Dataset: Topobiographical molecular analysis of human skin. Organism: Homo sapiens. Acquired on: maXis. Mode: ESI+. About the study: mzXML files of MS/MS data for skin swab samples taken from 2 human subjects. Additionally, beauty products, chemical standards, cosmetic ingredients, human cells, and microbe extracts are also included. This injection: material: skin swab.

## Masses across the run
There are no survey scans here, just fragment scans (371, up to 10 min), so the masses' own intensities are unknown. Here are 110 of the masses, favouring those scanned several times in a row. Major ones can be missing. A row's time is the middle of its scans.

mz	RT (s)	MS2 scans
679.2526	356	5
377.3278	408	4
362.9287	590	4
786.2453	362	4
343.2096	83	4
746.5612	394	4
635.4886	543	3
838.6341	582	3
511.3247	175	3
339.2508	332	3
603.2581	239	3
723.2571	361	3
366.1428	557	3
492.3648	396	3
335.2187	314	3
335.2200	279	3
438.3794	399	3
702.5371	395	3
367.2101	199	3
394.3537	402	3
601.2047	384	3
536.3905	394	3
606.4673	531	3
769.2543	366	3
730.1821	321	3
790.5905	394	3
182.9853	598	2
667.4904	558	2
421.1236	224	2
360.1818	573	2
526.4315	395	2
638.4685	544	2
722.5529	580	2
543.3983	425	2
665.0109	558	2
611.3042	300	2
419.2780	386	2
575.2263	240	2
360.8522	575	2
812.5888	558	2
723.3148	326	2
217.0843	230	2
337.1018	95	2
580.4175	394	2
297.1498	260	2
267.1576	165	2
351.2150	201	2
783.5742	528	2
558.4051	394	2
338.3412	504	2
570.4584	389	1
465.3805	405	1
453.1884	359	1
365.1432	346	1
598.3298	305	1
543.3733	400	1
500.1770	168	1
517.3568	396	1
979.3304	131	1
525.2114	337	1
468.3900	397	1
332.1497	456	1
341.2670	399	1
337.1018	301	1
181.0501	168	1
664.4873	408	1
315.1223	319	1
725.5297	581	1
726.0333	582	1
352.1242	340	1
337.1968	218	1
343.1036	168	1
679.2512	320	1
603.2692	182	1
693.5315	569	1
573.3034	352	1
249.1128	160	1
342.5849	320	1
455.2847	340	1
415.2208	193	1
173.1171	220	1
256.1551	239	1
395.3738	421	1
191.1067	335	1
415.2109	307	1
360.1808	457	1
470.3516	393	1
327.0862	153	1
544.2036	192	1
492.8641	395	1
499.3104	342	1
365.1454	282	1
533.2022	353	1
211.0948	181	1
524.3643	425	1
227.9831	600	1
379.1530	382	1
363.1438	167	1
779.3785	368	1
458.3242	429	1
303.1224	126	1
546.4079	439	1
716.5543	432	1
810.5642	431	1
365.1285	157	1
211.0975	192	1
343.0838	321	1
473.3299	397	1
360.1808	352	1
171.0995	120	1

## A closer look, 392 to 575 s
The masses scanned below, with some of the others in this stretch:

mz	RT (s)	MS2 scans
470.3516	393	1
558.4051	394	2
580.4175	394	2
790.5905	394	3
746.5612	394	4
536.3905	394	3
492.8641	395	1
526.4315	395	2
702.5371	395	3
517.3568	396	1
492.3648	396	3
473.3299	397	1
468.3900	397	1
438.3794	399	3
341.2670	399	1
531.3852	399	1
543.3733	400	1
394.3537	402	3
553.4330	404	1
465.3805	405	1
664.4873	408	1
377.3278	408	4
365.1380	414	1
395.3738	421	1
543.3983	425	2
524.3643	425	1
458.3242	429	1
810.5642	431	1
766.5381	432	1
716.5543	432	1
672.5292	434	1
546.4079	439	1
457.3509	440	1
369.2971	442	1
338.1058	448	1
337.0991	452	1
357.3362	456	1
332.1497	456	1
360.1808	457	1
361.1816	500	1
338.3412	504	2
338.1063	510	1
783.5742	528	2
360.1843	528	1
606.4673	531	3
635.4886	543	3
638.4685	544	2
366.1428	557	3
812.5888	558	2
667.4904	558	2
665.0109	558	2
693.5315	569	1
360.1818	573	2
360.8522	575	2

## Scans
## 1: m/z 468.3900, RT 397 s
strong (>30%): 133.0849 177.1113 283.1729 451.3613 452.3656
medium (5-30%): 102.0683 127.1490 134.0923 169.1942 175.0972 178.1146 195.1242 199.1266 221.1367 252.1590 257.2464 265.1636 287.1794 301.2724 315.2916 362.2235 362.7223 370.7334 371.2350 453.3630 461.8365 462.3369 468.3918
[M+NH4]+ of C24H50O7; probably Hexaethylene glycol monododecyl ether, CCCCCCCCCCCCOCCOCCOCCOCCOCCOCCO or a near isomer.
Fragment ions: 468.3918: C24H54NO7+ (precursor) | 451.3613: C24H51O7+ (NH3 lost) | 283.1729: C12H27O7+ | 257.2464: C16H33O2+ | 175.0972: C8H15O4+ | 169.1942: C12H25+ | 127.1490: C9H19+

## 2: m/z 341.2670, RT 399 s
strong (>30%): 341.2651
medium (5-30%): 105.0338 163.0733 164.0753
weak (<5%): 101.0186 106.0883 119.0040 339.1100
Best ion formula, uncertain: C20H37O4+. This ion alone may not settle the call.
Fragment ions: 341.2651: C20H37O4+ (precursor) | 163.0733: C10H11O2+ | 105.0338: C7H5O+

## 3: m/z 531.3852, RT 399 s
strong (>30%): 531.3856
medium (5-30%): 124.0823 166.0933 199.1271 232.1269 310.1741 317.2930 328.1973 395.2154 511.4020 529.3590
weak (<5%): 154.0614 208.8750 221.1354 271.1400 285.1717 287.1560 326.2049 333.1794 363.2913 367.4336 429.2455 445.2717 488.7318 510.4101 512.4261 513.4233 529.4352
Best ion formula, uncertain: C27H56NaO8+. This ion alone may not settle the call.

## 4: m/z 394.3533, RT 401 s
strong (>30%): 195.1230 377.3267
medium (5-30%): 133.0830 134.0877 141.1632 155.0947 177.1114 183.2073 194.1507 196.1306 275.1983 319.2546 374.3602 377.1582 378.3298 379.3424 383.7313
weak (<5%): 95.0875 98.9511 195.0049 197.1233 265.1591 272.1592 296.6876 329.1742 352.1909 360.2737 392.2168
C21H48NO5+; most likely C21H44O5 as [M+NH4]+. No structure assigned.
Fragment ions: 377.3267: C21H45O5+ (NH3 lost) | 195.1230: C8H19O5+ | 194.1507: C12H20NO+ | 141.1632: C10H21+
Ranked candidates for C21H44O5 [M+NH4]+: 2-[2-[2-(2-tridecoxyethoxy)ethoxy]ethoxy]ethanol, CCCCCCCCCCCCCOCCOCCOCCOCCO 10% | not listed 90%

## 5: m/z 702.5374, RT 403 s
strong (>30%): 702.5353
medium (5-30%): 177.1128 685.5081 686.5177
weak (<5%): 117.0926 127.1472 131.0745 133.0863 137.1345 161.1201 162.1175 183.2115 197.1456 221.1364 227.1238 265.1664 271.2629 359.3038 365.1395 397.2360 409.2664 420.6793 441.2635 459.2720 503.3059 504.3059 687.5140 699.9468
C35H76NO12+; most likely C35H72O12 as [M+NH4]+. No structure assigned. This scan alone may not settle the call.
Fragment ions: 702.5353: C35H76NO12+ (precursor) | 685.5081: C35H73O12+ (NH3 lost) | 503.3059: C22H47O12+ | 459.2720: C20H43O11+ | 271.2629: C17H35O2+ | 227.1238: C12H19O4+ | 221.1364: C10H21O5+ | 183.2115: C13H27+ | 177.1128: C8H17O4+ | 133.0863: C6H13O3+ | 127.1472: C9H19+
Ranked candidates for C35H72O12 [M+NH4]+: CCCCCCCCCCCCCOCCOCCOCCOCCOCCOCCOCCOCCOCCOCCOCCO 24% | CC(C)CCCCCCCCCCOCCOCCOCCOCCOCCOCCOCCOCCOCCOCCOCCO 5% | not listed 71%

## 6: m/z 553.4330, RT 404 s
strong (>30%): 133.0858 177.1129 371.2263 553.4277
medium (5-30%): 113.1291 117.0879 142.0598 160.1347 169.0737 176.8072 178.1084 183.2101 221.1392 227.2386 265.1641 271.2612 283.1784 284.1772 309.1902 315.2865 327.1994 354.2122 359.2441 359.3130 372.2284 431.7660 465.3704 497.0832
Best ion formula, uncertain: C29H61O9+.
Fragment ions: 553.4277: C29H61O9+ (precursor) | 465.3704: C25H53O7+ (C4H8O2 lost) | 371.2263: C16H35O9+ | 359.3130: C21H43O4+ | 327.1994: C14H31O8+ | 315.2865: C19H39O3+ | 309.1902: C14H29O7+ | 271.2612: C17H35O2+ | 265.1641: C12H25O6+ | 221.1392: C10H21O5+ | 183.2101: C13H27+ | 177.1129: C8H17O4+ | 133.0858: C6H13O3+
Ranked candidates for C29H60O9 [M+H]+: CCCCCCCCCCCCCOCCOCCOCCOCCOCCOCCOCCOCCO 8% | CC(C)CCCCCCCCCCOCCOCCOCCOCCOCCOCCOCCOCCO 5% | not listed 87%

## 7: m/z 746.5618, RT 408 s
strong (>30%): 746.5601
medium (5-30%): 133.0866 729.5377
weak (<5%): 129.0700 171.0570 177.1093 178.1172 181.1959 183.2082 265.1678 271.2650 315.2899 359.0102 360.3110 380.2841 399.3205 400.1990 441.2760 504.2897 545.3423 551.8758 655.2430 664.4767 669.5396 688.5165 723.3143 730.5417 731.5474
Best ion formula, uncertain: C37H80NO13+. This scan alone may not settle the call.
Fragment ions: 729.5377: C37H77O13+ (NH3 lost) | 399.3205: C27H43O2+ | 360.3110: C20H42NO4+ | 315.2899: C19H39O3+ | 183.2082: C13H27+ | 181.1959: C13H25+ | 177.1093: C8H17O4+ | 133.0866: C6H13O3+ | 129.0700: C10H9+

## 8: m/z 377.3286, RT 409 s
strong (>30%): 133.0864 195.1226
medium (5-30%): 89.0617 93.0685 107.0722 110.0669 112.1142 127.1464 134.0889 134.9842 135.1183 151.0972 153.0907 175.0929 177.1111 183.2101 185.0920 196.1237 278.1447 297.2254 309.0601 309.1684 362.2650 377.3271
Tentatively 2-[2-[2-(2-tridecoxyethoxy)ethoxy]ethoxy]ethanol, CCCCCCCCCCCCCOCCOCCOCCOCCO or a related isomer (C21H44O5, [M+H]+).
Fragment ions: 377.3271: C21H45O5+ (precursor) | 195.1226: C8H19O5+ | 183.2101: C13H27+ | 153.0907: C9H13O2+ | 151.0972: C6H15O4+ | 127.1464: C9H19+ | 93.0685: C7H9+

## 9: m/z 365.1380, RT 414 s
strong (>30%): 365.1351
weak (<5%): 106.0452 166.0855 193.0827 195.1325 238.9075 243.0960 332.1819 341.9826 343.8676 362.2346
Best ion formula, uncertain: C20H22NaO5+. This ion alone may not settle the call.

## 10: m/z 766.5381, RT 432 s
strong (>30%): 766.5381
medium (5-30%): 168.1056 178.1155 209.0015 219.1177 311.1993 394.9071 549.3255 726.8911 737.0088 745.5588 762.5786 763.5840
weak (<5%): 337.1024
Best ion formula, uncertain: C43H77NO8P+.

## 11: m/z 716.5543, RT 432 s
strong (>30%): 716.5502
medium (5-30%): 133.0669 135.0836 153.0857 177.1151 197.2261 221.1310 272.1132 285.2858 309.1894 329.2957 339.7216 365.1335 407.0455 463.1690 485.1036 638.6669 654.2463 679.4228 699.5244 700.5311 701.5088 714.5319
Best ion formula, uncertain: C36H78NO12+. This scan alone may not settle the call.

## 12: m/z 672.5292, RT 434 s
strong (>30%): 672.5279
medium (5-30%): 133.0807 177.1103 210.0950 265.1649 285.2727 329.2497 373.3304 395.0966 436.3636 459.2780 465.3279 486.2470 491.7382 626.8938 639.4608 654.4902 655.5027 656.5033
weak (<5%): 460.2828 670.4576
Best ion formula, uncertain: C34H74NO11+. This scan alone may not settle the call.

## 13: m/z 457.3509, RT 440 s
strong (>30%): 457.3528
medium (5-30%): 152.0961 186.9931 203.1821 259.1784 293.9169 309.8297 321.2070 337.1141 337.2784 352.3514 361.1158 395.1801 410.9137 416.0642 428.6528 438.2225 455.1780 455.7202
Best ion formula, uncertain: C24H50NaO6+. This ion alone may not settle the call.

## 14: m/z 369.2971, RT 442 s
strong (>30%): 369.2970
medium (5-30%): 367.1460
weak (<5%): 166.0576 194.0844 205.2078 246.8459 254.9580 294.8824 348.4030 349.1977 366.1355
Best ion formula, uncertain: C22H41O4+. This scan alone may not settle the call.

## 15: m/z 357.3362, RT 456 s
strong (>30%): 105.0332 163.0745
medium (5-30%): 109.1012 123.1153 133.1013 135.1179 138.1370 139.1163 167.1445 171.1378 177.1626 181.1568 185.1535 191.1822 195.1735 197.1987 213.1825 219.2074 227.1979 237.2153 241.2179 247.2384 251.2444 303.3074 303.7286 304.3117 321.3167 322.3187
Best ion formula, uncertain: C22H45O3+.

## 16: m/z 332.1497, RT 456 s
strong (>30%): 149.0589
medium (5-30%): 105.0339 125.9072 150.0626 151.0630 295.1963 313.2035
[M+NH4]+ of C18H18O5; probably Diethylene glycol dibenzoate, O=C(OCCOCCOC(=O)c1ccccc1)c1ccccc1 or a near isomer.
Fragment ions: 149.0589: C9H9O2+ | 105.0339: C7H5O+
Ranked candidates for C18H18O5 [M+NH4]+: Diethylene glycol dibenzoate, O=C(OCCOCCOC(=O)c1ccccc1)c1ccccc1 48% | not listed 52%

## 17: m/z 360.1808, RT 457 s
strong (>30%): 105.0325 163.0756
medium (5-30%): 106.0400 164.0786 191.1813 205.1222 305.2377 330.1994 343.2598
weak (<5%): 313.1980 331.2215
[M+NH4]+ of C20H22O5; probably Di(propylene glycol) dibenzoate, CC(COCC(C)OC(=O)c1ccccc1)OC(=O)c1ccccc1 or a near isomer. Class: Benzene and substituted derivatives.
Fragment ions: 205.1222: C13H17O2+ | 163.0756: C10H11O2+ | 105.0325: C7H5O+
Ranked candidates for C20H22O5 [M+NH4]+: Di(propylene glycol) dibenzoate, CC(COCC(C)OC(=O)c1ccccc1)OC(=O)c1ccccc1 34% | 2-(2-benzoyloxypropoxy)propyl benzoate, CC(COC(=O)c1ccccc1)OCC(C)OC(=O)c1ccccc1 14% | 2-(1-benzoyloxypropan-2-yloxy)propyl benzoate, CC(COC(=O)c1ccccc1)OC(C)COC(=O)c1ccccc1 6% | 3-(3-benzoyloxypropoxy)propyl benzoate, O=C(OCCCOCCCOC(=O)c1ccccc1)c1ccccc1 4% | not listed 42%

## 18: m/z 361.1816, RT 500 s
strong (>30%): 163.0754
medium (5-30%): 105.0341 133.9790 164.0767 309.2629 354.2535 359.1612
Best ion formula, uncertain: C20H26NO5+. The selected precursor is its M+1 isotope peak.

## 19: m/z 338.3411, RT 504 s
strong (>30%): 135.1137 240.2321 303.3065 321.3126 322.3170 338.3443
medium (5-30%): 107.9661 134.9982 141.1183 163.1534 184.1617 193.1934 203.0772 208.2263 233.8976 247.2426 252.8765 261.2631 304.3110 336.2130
Best ion formula, uncertain: C22H44NO+.

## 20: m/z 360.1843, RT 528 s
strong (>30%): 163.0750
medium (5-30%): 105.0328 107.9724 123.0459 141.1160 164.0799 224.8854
[M+NH4]+ of C20H22O5; probably Di(propylene glycol) dibenzoate, CC(COCC(C)OC(=O)c1ccccc1)OC(=O)c1ccccc1 or a near isomer.
Fragment ions: 163.0750: C10H11O2+ | 105.0328: C7H5O+
Ranked candidates for C20H22O5 [M+NH4]+: Di(propylene glycol) dibenzoate, CC(COCC(C)OC(=O)c1ccccc1)OC(=O)c1ccccc1 34% | 2-(2-benzoyloxypropoxy)propyl benzoate, CC(COC(=O)c1ccccc1)OCC(C)OC(=O)c1ccccc1 14% | 2-(1-benzoyloxypropan-2-yloxy)propyl benzoate, CC(COC(=O)c1ccccc1)OC(C)COC(=O)c1ccccc1 6% | 3-(3-benzoyloxypropoxy)propyl benzoate, O=C(OCCCOCCCOC(=O)c1ccccc1)c1ccccc1 4% | not listed 42%

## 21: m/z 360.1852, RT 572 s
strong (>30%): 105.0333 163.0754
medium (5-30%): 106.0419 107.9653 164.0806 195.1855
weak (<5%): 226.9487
[M+NH4]+ of C20H22O5; probably Di(propylene glycol) dibenzoate, CC(COCC(C)OC(=O)c1ccccc1)OC(=O)c1ccccc1 or a near isomer. Class: Benzene and substituted derivatives.
Fragment ions: 163.0754: C10H11O2+ | 105.0333: C7H5O+
Ranked candidates for C20H22O5 [M+NH4]+: Di(propylene glycol) dibenzoate, CC(COCC(C)OC(=O)c1ccccc1)OC(=O)c1ccccc1 34% | 2-(2-benzoyloxypropoxy)propyl benzoate, CC(COC(=O)c1ccccc1)OCC(C)OC(=O)c1ccccc1 14% | 2-(1-benzoyloxypropan-2-yloxy)propyl benzoate, CC(COC(=O)c1ccccc1)OC(C)COC(=O)c1ccccc1 6% | 3-(3-benzoyloxypropoxy)propyl benzoate, O=C(OCCCOCCCOC(=O)c1ccccc1)c1ccccc1 4% | not listed 42%

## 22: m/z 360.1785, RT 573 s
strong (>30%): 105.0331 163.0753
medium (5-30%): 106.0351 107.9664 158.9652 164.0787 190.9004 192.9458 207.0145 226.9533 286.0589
Tentatively Di(propylene glycol) dibenzoate, CC(COCC(C)OC(=O)c1ccccc1)OC(=O)c1ccccc1 (C20H22O5, [M+NH4]+). This scan alone may not settle the call.
Fragment ions: 163.0753: C10H11O2+ | 105.0331: C7H5O+
Ranked candidates for C20H22O5 [M+NH4]+: Di(propylene glycol) dibenzoate, CC(COCC(C)OC(=O)c1ccccc1)OC(=O)c1ccccc1 51% | 2-(2-benzoyloxypropoxy)propyl benzoate, CC(COC(=O)c1ccccc1)OCC(C)OC(=O)c1ccccc1 9% | 2-(1-benzoyloxypropan-2-yloxy)propyl benzoate, CC(COC(=O)c1ccccc1)OC(C)COC(=O)c1ccccc1 4% | 3-(3-benzoyloxypropoxy)propyl benzoate, O=C(OCCCOCCCOC(=O)c1ccccc1)c1ccccc1 3% | not listed 33%

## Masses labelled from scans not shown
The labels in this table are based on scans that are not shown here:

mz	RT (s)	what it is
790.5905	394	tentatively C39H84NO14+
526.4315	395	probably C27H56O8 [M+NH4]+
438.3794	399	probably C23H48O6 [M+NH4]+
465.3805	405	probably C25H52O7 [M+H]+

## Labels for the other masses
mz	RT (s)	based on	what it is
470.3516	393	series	likely an ethoxylated polymer, in a series 44.026 Da apart in neutral mass
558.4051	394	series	likely an ethoxylated polymer, in a series 44.026 Da apart in neutral mass
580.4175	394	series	likely an ethoxylated polymer, in a series 44.026 Da apart in neutral mass
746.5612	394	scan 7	tentatively C37H80NO13+
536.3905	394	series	likely an ethoxylated polymer, in a series 44.026 Da apart in neutral mass
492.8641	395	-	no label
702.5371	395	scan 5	probably C35H72O12 [M+NH4]+
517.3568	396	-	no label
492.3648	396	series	likely an ethoxylated polymer, in a series 44.026 Da apart in neutral mass
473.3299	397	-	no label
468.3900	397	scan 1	likely Hexaethylene glycol monododecyl ether or an isomer, C24H50O7 [M+NH4]+, usually a lab contaminant
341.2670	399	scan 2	tentatively C20H37O4+
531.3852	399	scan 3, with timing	probably [M+Na]+ of the molecule that gives 526.4315 (C27H56O8)
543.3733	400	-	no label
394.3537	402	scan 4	probably C21H44O5 [M+NH4]+
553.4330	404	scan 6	tentatively C29H61O9+
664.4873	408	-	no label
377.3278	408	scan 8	tentatively 2-[2-[2-(2-tridecoxyethoxy)ethoxy]ethoxy]ethanol or an isomer, C21H44O5 [M+H]+, usually a lab contaminant
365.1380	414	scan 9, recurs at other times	tentatively C20H22NaO5+ (perhaps background, or a peak's tail)
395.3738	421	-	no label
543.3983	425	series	likely an ethoxylated polymer, in a series 44.026 Da apart in neutral mass
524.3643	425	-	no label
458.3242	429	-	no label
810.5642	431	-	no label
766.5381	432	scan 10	tentatively C43H77NO8P+
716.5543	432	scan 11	tentatively C36H78NO12+
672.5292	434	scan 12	tentatively C34H74NO11+
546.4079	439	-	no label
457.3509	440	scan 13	tentatively C24H50NaO6+
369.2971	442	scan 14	tentatively C22H41O4+
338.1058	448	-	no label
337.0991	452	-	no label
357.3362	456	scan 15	tentatively C22H45O3+
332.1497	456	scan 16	likely Diethylene glycol dibenzoate or an isomer, C18H18O5 [M+NH4]+, usually a lab contaminant
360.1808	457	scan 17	likely Di(propylene glycol) dibenzoate or an isomer, C20H22O5 [M+NH4]+, usually a lab contaminant
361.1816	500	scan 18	perhaps an isotope peak of C20H26NO5+
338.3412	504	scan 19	tentatively C22H44NO+
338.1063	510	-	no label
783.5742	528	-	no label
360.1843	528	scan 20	likely Di(propylene glycol) dibenzoate or an isomer, C20H22O5 [M+NH4]+, usually a lab contaminant
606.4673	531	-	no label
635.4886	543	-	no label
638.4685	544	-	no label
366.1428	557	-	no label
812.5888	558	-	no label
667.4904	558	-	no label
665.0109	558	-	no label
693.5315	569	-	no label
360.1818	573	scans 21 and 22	likely Di(propylene glycol) dibenzoate or an isomer, C20H22O5 [M+NH4]+, usually a lab contaminant
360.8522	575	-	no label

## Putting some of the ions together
- At 395 s, 2 masses probably come from one molecule, C27H56O8: 526.4315 [M+NH4]+ and 531.3852 [M+Na]+.